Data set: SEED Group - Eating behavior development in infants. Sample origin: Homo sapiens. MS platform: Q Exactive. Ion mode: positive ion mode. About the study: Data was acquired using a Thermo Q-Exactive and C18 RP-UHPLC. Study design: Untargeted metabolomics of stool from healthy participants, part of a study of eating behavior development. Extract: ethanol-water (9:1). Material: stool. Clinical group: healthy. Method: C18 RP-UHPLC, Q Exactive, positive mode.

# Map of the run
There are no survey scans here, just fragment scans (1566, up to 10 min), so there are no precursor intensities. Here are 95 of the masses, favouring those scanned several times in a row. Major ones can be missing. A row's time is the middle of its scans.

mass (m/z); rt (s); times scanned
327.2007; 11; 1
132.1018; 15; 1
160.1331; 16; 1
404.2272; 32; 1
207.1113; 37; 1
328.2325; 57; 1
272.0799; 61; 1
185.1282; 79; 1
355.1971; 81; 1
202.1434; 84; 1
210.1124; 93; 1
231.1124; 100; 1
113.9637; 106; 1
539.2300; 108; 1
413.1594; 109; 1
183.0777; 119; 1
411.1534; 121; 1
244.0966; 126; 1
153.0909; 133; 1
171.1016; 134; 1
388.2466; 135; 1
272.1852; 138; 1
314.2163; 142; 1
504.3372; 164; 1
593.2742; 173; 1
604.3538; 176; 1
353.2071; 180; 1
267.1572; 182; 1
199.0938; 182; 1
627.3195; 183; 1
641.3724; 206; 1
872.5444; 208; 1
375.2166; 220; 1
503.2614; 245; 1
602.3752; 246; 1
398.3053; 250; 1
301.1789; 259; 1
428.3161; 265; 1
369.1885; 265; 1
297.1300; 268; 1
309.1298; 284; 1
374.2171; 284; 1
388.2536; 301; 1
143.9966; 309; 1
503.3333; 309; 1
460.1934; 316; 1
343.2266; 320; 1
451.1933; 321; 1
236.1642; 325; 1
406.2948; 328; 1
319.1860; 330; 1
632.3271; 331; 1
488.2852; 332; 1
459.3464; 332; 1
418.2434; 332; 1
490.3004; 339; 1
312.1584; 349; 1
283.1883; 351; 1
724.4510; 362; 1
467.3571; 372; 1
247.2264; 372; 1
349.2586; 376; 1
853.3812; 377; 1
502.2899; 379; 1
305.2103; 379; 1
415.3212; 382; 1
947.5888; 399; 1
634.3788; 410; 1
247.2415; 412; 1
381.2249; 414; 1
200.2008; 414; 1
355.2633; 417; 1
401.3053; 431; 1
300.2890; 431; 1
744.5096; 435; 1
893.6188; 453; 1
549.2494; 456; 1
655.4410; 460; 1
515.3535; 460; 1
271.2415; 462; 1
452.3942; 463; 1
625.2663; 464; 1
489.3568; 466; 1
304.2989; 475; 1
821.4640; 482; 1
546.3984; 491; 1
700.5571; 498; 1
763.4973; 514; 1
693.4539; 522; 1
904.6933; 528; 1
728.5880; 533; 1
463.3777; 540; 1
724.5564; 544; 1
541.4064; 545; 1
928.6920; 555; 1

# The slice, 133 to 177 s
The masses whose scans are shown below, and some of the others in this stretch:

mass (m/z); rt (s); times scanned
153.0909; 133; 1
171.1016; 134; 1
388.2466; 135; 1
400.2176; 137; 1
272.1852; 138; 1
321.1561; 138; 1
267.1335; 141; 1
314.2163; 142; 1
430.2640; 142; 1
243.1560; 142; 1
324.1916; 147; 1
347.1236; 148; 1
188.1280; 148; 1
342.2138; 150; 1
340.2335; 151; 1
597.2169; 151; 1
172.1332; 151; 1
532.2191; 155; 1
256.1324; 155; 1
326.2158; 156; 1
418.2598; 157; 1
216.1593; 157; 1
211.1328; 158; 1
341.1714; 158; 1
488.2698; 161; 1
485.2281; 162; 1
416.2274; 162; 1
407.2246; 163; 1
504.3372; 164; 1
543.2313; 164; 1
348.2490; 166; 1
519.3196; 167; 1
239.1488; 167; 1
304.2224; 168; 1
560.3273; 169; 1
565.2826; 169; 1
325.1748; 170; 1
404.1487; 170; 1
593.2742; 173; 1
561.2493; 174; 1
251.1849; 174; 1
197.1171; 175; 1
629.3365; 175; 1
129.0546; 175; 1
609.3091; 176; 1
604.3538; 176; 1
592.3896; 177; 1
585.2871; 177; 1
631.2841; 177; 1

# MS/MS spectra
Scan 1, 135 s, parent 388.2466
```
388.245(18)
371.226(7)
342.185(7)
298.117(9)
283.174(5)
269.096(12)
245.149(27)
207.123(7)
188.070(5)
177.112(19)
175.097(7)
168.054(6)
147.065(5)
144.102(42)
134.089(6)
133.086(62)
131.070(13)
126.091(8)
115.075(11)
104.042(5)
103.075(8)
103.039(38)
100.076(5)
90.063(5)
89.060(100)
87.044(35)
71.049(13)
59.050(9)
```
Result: Low-mass fragments fit 103.039 C4H7O3+, 89.060 C4H9O2+, 87.044 C4H7O2+, 71.049 C4H7O+, 59.050 C3H7O+. Commonly read as 89.060 (polyethylene glycol unit), though other structures fit.

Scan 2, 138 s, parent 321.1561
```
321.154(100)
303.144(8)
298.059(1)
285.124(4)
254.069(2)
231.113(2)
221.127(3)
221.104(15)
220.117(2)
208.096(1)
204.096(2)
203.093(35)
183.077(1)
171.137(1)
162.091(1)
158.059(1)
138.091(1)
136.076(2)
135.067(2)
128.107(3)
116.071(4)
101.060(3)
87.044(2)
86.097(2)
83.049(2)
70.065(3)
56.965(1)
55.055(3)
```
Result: Tentative formulas, best first: C15H21N4O4+, score 0.74. If right, neutral C15H20N4O4, [M+H]+. If C15H21N4O4+: fragments: 303.144 C15H19N4O3+, 231.113 C13H15N2O2+, 221.104 C10H13N4O2+, 203.093 C10H11N4O+, 136.076 C8H10NO+, 135.067 C6H7N4+, 128.107 C7H14NO+, 116.071 C5H10NO2+, 101.060 C5H9O2+, 87.044 C4H7O2+, 86.097 C5H12N+, 83.049 C5H7O+, 70.065 C4H8N+, 55.055 C4H7+.

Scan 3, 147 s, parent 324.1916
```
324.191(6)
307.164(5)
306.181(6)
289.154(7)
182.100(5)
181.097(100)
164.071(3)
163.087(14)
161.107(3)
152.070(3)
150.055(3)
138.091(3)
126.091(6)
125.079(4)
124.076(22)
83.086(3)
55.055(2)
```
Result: Composition C16H26N3O4+; not identified further. Confidence 1.00.
Annotated peaks: m/z 124.076 C7H10NO+; m/z 126.091 C7H12NO+; m/z 163.087 C9H11N2O+; m/z 181.097 C9H13N2O2+; m/z 289.154 C16H21N2O3+; m/z 306.181 C16H24N3O3+; m/z 324.191 C16H26N3O4+ (precursor)

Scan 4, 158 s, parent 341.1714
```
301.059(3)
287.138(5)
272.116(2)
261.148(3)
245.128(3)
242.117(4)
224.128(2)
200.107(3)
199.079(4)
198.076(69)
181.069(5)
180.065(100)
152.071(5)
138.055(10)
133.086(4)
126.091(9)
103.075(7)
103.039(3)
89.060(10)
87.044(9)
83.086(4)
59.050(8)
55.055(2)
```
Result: Composition C16H25N2O6+; not identified further. Confidence 0.99.
Annotated peaks: m/z 59.050 C3H7O+; m/z 83.086 C6H11+; m/z 87.044 C4H7O2+; m/z 89.060 C4H9O2+; m/z 103.075 C5H11O2+; m/z 126.091 C7H12NO+; m/z 138.055 C7H8NO2+; m/z 152.071 C8H10NO2+; m/z 180.065 C9H10NO3+; m/z 198.076 C9H12NO4+; m/z 287.138 C16H19N2O3+

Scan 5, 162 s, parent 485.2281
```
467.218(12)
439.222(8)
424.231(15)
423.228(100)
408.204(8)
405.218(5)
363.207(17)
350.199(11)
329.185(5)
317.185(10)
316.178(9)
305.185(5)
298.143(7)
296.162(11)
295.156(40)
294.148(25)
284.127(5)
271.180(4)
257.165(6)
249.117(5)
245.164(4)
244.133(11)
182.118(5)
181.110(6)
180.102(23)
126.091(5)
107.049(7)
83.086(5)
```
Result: Formula only (level 4): ion C26H33N2O7+; adduct uncertain.
Annotated peaks: m/z 83.086 C6H11+; m/z 107.049 C7H7O+; m/z 126.091 C7H12NO+; m/z 180.102 C10H14NO2+; m/z 182.118 C10H16NO2+; m/z 244.133 C15H18NO2+; m/z 245.164 C15H21N2O+; m/z 257.165 C16H21N2O+; m/z 284.127 C17H18NO3+; m/z 294.148 C19H20NO2+; m/z 295.156 C19H21NO2+•; m/z 296.162 C16H24O5+•; m/z 298.143 C18H20NO3+; m/z 305.185 C17H25N2O3+; m/z 317.185 C18H25N2O3+; m/z 329.185 C19H25N2O3+; m/z 350.199 C22H26N2O2+•; m/z 363.207 C23H27N2O2+; m/z 405.218 C25H29N2O3+; m/z 423.228 C25H31N2O4+; m/z 439.222 C25H31N2O5+; m/z 467.218 C26H31N2O6+

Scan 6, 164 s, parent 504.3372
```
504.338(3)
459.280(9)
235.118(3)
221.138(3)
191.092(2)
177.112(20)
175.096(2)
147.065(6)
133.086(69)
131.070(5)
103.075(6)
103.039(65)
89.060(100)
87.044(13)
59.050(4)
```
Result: Ion C22H50NO11+, likely [M+NH4]+ of C22H46O11; structure open. Confidence 0.76.
Annotated peaks: m/z 87.044 C4H7O2+; m/z 89.060 C4H9O2+; m/z 103.039 C4H7O3+; m/z 103.075 C5H11O2+; m/z 131.070 C6H11O3+; m/z 147.065 C6H11O4+; m/z 177.112 C8H17O4+; m/z 459.280 C20H43O11+; m/z 504.338 C22H50NO11+ (precursor)

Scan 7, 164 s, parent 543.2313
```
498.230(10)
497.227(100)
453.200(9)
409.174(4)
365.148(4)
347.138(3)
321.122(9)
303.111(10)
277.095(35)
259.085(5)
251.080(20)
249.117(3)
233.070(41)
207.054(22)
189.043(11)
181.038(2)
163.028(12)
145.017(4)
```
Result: Tentative composition C26H36N2NaO9+. This ion alone may not settle the call. Confidence 0.68.
Annotated peaks: m/z 189.043 C11H6N2Na+; m/z 207.054 C11H8N2NaO+; m/z 233.070 C13H10N2NaO+; m/z 251.080 C13H12N2NaO2+; m/z 259.085 C15H12N2NaO+; m/z 277.095 C15H14N2NaO2+; m/z 303.111 C17H16N2NaO2+; m/z 321.122 C17H18N2NaO3+; m/z 365.148 C19H22N2NaO4+; m/z 497.227 C25H34N2NaO7+

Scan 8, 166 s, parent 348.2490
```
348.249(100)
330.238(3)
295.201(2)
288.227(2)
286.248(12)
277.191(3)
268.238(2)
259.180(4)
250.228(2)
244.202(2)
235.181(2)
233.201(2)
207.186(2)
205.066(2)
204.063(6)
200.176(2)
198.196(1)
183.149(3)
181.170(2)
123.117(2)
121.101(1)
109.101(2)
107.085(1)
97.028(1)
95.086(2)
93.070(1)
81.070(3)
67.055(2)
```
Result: Tentative composition C16H34N3O5+. This ion alone may not settle the call. Confidence 0.74.
Annotated peaks: m/z 67.055 C5H7+; m/z 81.070 C6H9+; m/z 93.070 C7H9+; m/z 95.086 C7H11+; m/z 97.028 C5H5O2+; m/z 107.085 C8H11+; m/z 109.101 C8H13+; m/z 123.117 C9H15+; m/z 181.170 C11H21N2+; m/z 183.149 C10H19N2O+; m/z 198.196 C11H24N3+; m/z 200.176 C10H22N3O+; m/z 207.186 C13H23N2+; m/z 233.201 C15H25N2+; m/z 235.181 C14H23N2O+; m/z 244.202 C12H26N3O2+; m/z 250.228 C15H28N3+; m/z 259.180 C16H23N2O+; m/z 268.238 C15H30N3O+; m/z 277.191 C16H25N2O2+; m/z 286.248 C15H32N3O2+; m/z 288.227 C14H30N3O3+; m/z 295.201 C16H27N2O3+; m/z 330.238 C16H32N3O4+; m/z 348.249 C16H34N3O5+ (precursor)

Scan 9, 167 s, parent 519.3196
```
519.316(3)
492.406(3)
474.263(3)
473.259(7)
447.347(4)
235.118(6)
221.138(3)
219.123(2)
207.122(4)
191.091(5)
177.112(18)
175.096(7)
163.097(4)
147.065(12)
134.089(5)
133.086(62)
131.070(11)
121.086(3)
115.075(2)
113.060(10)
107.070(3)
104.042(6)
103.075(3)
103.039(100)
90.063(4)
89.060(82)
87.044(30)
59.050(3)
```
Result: Tentative composition C22H48NO12+. The selected precursor is its M+1 isotope peak. Confidence 0.62.

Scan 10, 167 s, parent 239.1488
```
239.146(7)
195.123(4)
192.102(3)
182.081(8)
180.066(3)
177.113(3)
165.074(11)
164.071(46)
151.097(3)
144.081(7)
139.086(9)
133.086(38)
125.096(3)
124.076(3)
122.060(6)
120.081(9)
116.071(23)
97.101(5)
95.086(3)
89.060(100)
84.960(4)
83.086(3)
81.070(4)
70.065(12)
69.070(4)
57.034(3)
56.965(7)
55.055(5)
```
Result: Low-mass fragments fit 122.060 C7H8NO+, 120.081 C8H10N+, 116.071 C5H10NO2+, 89.060 C4H9O2+, 70.065 C4H8N+. Commonly read as 89.060 (polyethylene glycol unit), though other structures fit.

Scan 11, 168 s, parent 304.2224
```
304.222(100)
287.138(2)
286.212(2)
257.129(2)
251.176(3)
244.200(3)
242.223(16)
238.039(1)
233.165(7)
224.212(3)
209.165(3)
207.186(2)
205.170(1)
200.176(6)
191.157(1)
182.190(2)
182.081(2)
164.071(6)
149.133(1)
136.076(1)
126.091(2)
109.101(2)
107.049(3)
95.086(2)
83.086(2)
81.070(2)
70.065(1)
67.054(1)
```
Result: Tentative formulas, best first: C14H30N3O4+, score 0.87. If right, neutral C14H29N3O4, [M+H]+. If C14H30N3O4+: assigned product ions: 286.212 C14H28N3O3+, 251.176 C14H23N2O2+, 242.223 C13H28N3O+, 233.165 C14H21N2O+, 224.212 C13H26N3+, 209.165 C12H21N2O+, 207.186 C13H23N2+, 205.170 C13H21N2+, 200.176 C10H22N3O+, 182.190 C12H24N+, 164.071 C9H10NO2+, 149.133 C11H17+, 136.076 C8H10NO+, 126.091 C7H12NO+, 109.101 C8H13+, 107.049 C7H7O+, 95.086 C7H11+, 83.086 C6H11+, 81.070 C6H9+, 70.065 C4H8N+, 67.054 C5H7+. Losses from the precursor: H2O to 286.212, C2H4O2 to 244.200.

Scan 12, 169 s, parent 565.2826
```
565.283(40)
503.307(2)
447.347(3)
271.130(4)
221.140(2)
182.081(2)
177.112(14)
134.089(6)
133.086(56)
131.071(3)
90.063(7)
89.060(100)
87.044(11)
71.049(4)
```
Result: Ion C24H46NaO13+, likely [M+Na]+ of C24H46O13; structure open. This ion alone may not settle the call. Confidence 0.81.
Annotated peaks: m/z 87.044 C4H7O2+; m/z 89.060 C4H9O2+; m/z 177.112 C8H17O4+; m/z 565.283 C24H46NaO13+ (precursor)

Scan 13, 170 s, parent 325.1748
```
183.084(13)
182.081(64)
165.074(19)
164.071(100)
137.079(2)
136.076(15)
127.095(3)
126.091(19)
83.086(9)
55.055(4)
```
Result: Tentative composition C16H25N2O5+. This scan alone may not settle the call. Confidence 0.68.
Annotated peaks: m/z 55.055 C4H7+; m/z 83.086 C6H11+; m/z 126.091 C7H12NO+; m/z 136.076 C8H10NO+; m/z 164.071 C9H10NO2+; m/z 182.081 C9H12NO3+

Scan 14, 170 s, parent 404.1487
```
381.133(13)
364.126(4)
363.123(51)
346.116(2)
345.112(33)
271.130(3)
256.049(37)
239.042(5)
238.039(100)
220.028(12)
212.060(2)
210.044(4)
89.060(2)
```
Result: Tentative formulas, best first: C16H26N3O7S+, score 0.23.

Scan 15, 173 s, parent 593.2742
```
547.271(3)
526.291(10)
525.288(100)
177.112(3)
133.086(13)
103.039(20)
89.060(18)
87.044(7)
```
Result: Low-mass fragments fit 103.039 C4H7O3+, 89.060 C4H9O2+, 87.044 C4H7O2+. Commonly read as 89.060 (polyethylene glycol unit), though other structures fit.

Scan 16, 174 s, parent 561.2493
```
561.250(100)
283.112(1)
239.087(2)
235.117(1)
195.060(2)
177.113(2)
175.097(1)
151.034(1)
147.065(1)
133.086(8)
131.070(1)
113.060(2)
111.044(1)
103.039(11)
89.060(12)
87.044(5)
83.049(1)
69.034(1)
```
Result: Tentative formulas, best first: C21H41N2O15+, score 0.35. Low-mass fragments fit 113.060 C6H9O2+, 111.044 C6H7O2+, 103.039 C4H7O3+, 89.060 C4H9O2+, 87.044 C4H7O2+, 83.049 C5H7O+, 69.034 C4H5O+. Commonly read as 89.060 (polyethylene glycol unit), though other structures fit.

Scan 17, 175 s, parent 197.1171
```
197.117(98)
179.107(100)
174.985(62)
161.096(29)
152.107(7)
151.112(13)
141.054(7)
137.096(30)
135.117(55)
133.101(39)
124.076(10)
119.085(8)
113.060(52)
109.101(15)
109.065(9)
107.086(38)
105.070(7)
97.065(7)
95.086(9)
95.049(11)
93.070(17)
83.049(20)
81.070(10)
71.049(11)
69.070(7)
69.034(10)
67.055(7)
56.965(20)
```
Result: [M+H]+ of C11H16O3, probably Loliolide, CC1(C)CC(O)CC2(C)OC(=O)C=C12. Confidence 0.78. Class: Benzofurans.
Annotated peaks: m/z 67.055 C5H7+; m/z 69.034 C4H5O+; m/z 69.070 C5H9+; m/z 71.049 C4H7O+; m/z 81.070 C6H9+; m/z 83.049 C5H7O+; m/z 93.070 C7H9+; m/z 95.049 C6H7O+; m/z 95.086 C7H11+; m/z 97.065 C6H9O+; m/z 105.070 C8H9+; m/z 107.086 C8H11+; m/z 109.065 C7H9O+; m/z 109.101 C8H13+; m/z 113.060 C6H9O2+; m/z 119.085 C9H11+; m/z 135.117 C10H15+; m/z 137.096 C9H13O+; m/z 141.054 C7H9O3+; m/z 151.112 C10H15O+; m/z 161.096 C11H13O+; m/z 179.107 C11H15O2+; m/z 197.117 C11H17O3+ (precursor)
Possible structures for C11H16O3 [M+H]+ (probability): Loliolide, CC1(C)CC(O)CC2(C)OC(=O)C=C12 (78%); something else (22%)

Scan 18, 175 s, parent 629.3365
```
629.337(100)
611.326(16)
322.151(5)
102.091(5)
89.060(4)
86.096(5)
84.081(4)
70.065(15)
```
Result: Tentative formulas, best first: C29H49N4O11+, score 0.13. Losses from the precursor: H2O to 611.326. Low-mass fragments fit 89.060 C4H9O2+, 86.096 C5H12N+, 84.081 C5H10N+, 70.065 C4H8N+. Commonly read as 89.060 (polyethylene glycol unit), 86.096 (leucine or isoleucine immonium), 84.081 (lysine or pipecolate immonium), though other structures fit.

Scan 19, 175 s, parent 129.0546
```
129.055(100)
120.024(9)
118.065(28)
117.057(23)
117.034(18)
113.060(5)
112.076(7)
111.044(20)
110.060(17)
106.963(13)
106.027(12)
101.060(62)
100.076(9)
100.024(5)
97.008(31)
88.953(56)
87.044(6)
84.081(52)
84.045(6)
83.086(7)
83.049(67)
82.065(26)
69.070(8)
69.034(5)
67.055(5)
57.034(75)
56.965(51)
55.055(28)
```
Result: Losses from the precursor: H2O to 111.044, CO to 101.060, CH2O2 to 83.049, C2H2O3 to 55.055. Low-mass fragments fit 87.044 C4H7O2+, 84.045 C4H6NO+, 83.049 C5H7O+, 69.070 C5H9+, 69.034 C4H5O+, 67.055 C5H7+, 57.034 C3H5O+, 55.055 C4H7+.

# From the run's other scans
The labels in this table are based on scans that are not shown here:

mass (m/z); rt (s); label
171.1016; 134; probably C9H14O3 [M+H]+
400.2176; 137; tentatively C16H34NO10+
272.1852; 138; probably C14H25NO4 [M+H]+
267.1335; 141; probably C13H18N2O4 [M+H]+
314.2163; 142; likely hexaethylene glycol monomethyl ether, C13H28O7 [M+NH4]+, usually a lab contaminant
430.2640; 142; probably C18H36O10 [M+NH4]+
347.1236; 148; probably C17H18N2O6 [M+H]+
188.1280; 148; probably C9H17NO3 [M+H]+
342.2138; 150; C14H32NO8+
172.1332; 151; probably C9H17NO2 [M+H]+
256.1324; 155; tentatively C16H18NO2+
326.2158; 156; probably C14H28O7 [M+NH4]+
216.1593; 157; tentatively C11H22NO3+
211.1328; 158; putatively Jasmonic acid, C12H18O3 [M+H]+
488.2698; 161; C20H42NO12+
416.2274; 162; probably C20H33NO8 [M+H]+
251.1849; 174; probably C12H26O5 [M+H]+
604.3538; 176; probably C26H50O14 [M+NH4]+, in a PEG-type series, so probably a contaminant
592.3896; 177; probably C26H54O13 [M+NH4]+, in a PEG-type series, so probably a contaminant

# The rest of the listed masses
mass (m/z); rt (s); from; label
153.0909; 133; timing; probably [M+H-H2O]+ of the molecule that gives 171.1016 (C9H14O3)
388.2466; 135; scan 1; unknown
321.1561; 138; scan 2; unknown
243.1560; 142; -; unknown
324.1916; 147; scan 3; C16H26N3O4+
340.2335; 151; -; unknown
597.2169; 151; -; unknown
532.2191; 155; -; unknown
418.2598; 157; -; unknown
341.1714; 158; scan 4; C16H25N2O6+
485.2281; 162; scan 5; C26H33N2O7+
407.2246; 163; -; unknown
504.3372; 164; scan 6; probably C22H46O11 [M+NH4]+, in a PEG-type series, so probably a contaminant
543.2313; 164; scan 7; tentatively C26H36N2NaO9+
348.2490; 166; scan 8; tentatively C16H34N3O5+
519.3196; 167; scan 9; perhaps an isotope peak of C22H48NO12+
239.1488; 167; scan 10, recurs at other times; unknown (perhaps background, or a peak's tail)
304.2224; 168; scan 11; unknown
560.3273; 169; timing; probably [M+NH4]+ of the molecule that gives 565.2826 (C24H46O13)
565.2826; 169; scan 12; probably C24H46O13 [M+Na]+
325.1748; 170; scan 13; tentatively C16H25N2O5+
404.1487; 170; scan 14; unknown
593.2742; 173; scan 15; unknown
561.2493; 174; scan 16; unknown
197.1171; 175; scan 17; likely Loliolide, C11H16O3 [M+H]+
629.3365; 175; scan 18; unknown
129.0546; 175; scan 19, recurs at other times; unknown (perhaps background, or a peak's tail)
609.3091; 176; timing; probably [M+Na]+ of the molecule that gives 604.3538 (C26H50O14), in a PEG-type series, so probably a contaminant
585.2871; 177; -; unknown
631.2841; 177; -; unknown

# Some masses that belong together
- At 134 s, 2 masses probably come from one molecule, C9H14O3: 171.1016 [M+H]+ and 153.0909 [M+H-H2O]+.
- At 169 s, 2 masses probably come from one molecule, C24H46O13: 565.2826 [M+Na]+ and 560.3273 [M+NH4]+.
- At 176 s, 2 masses probably come from one molecule, C26H50O14, in a PEG-type series, so probably a contaminant: 604.3538 [M+NH4]+ and 609.3091 [M+Na]+.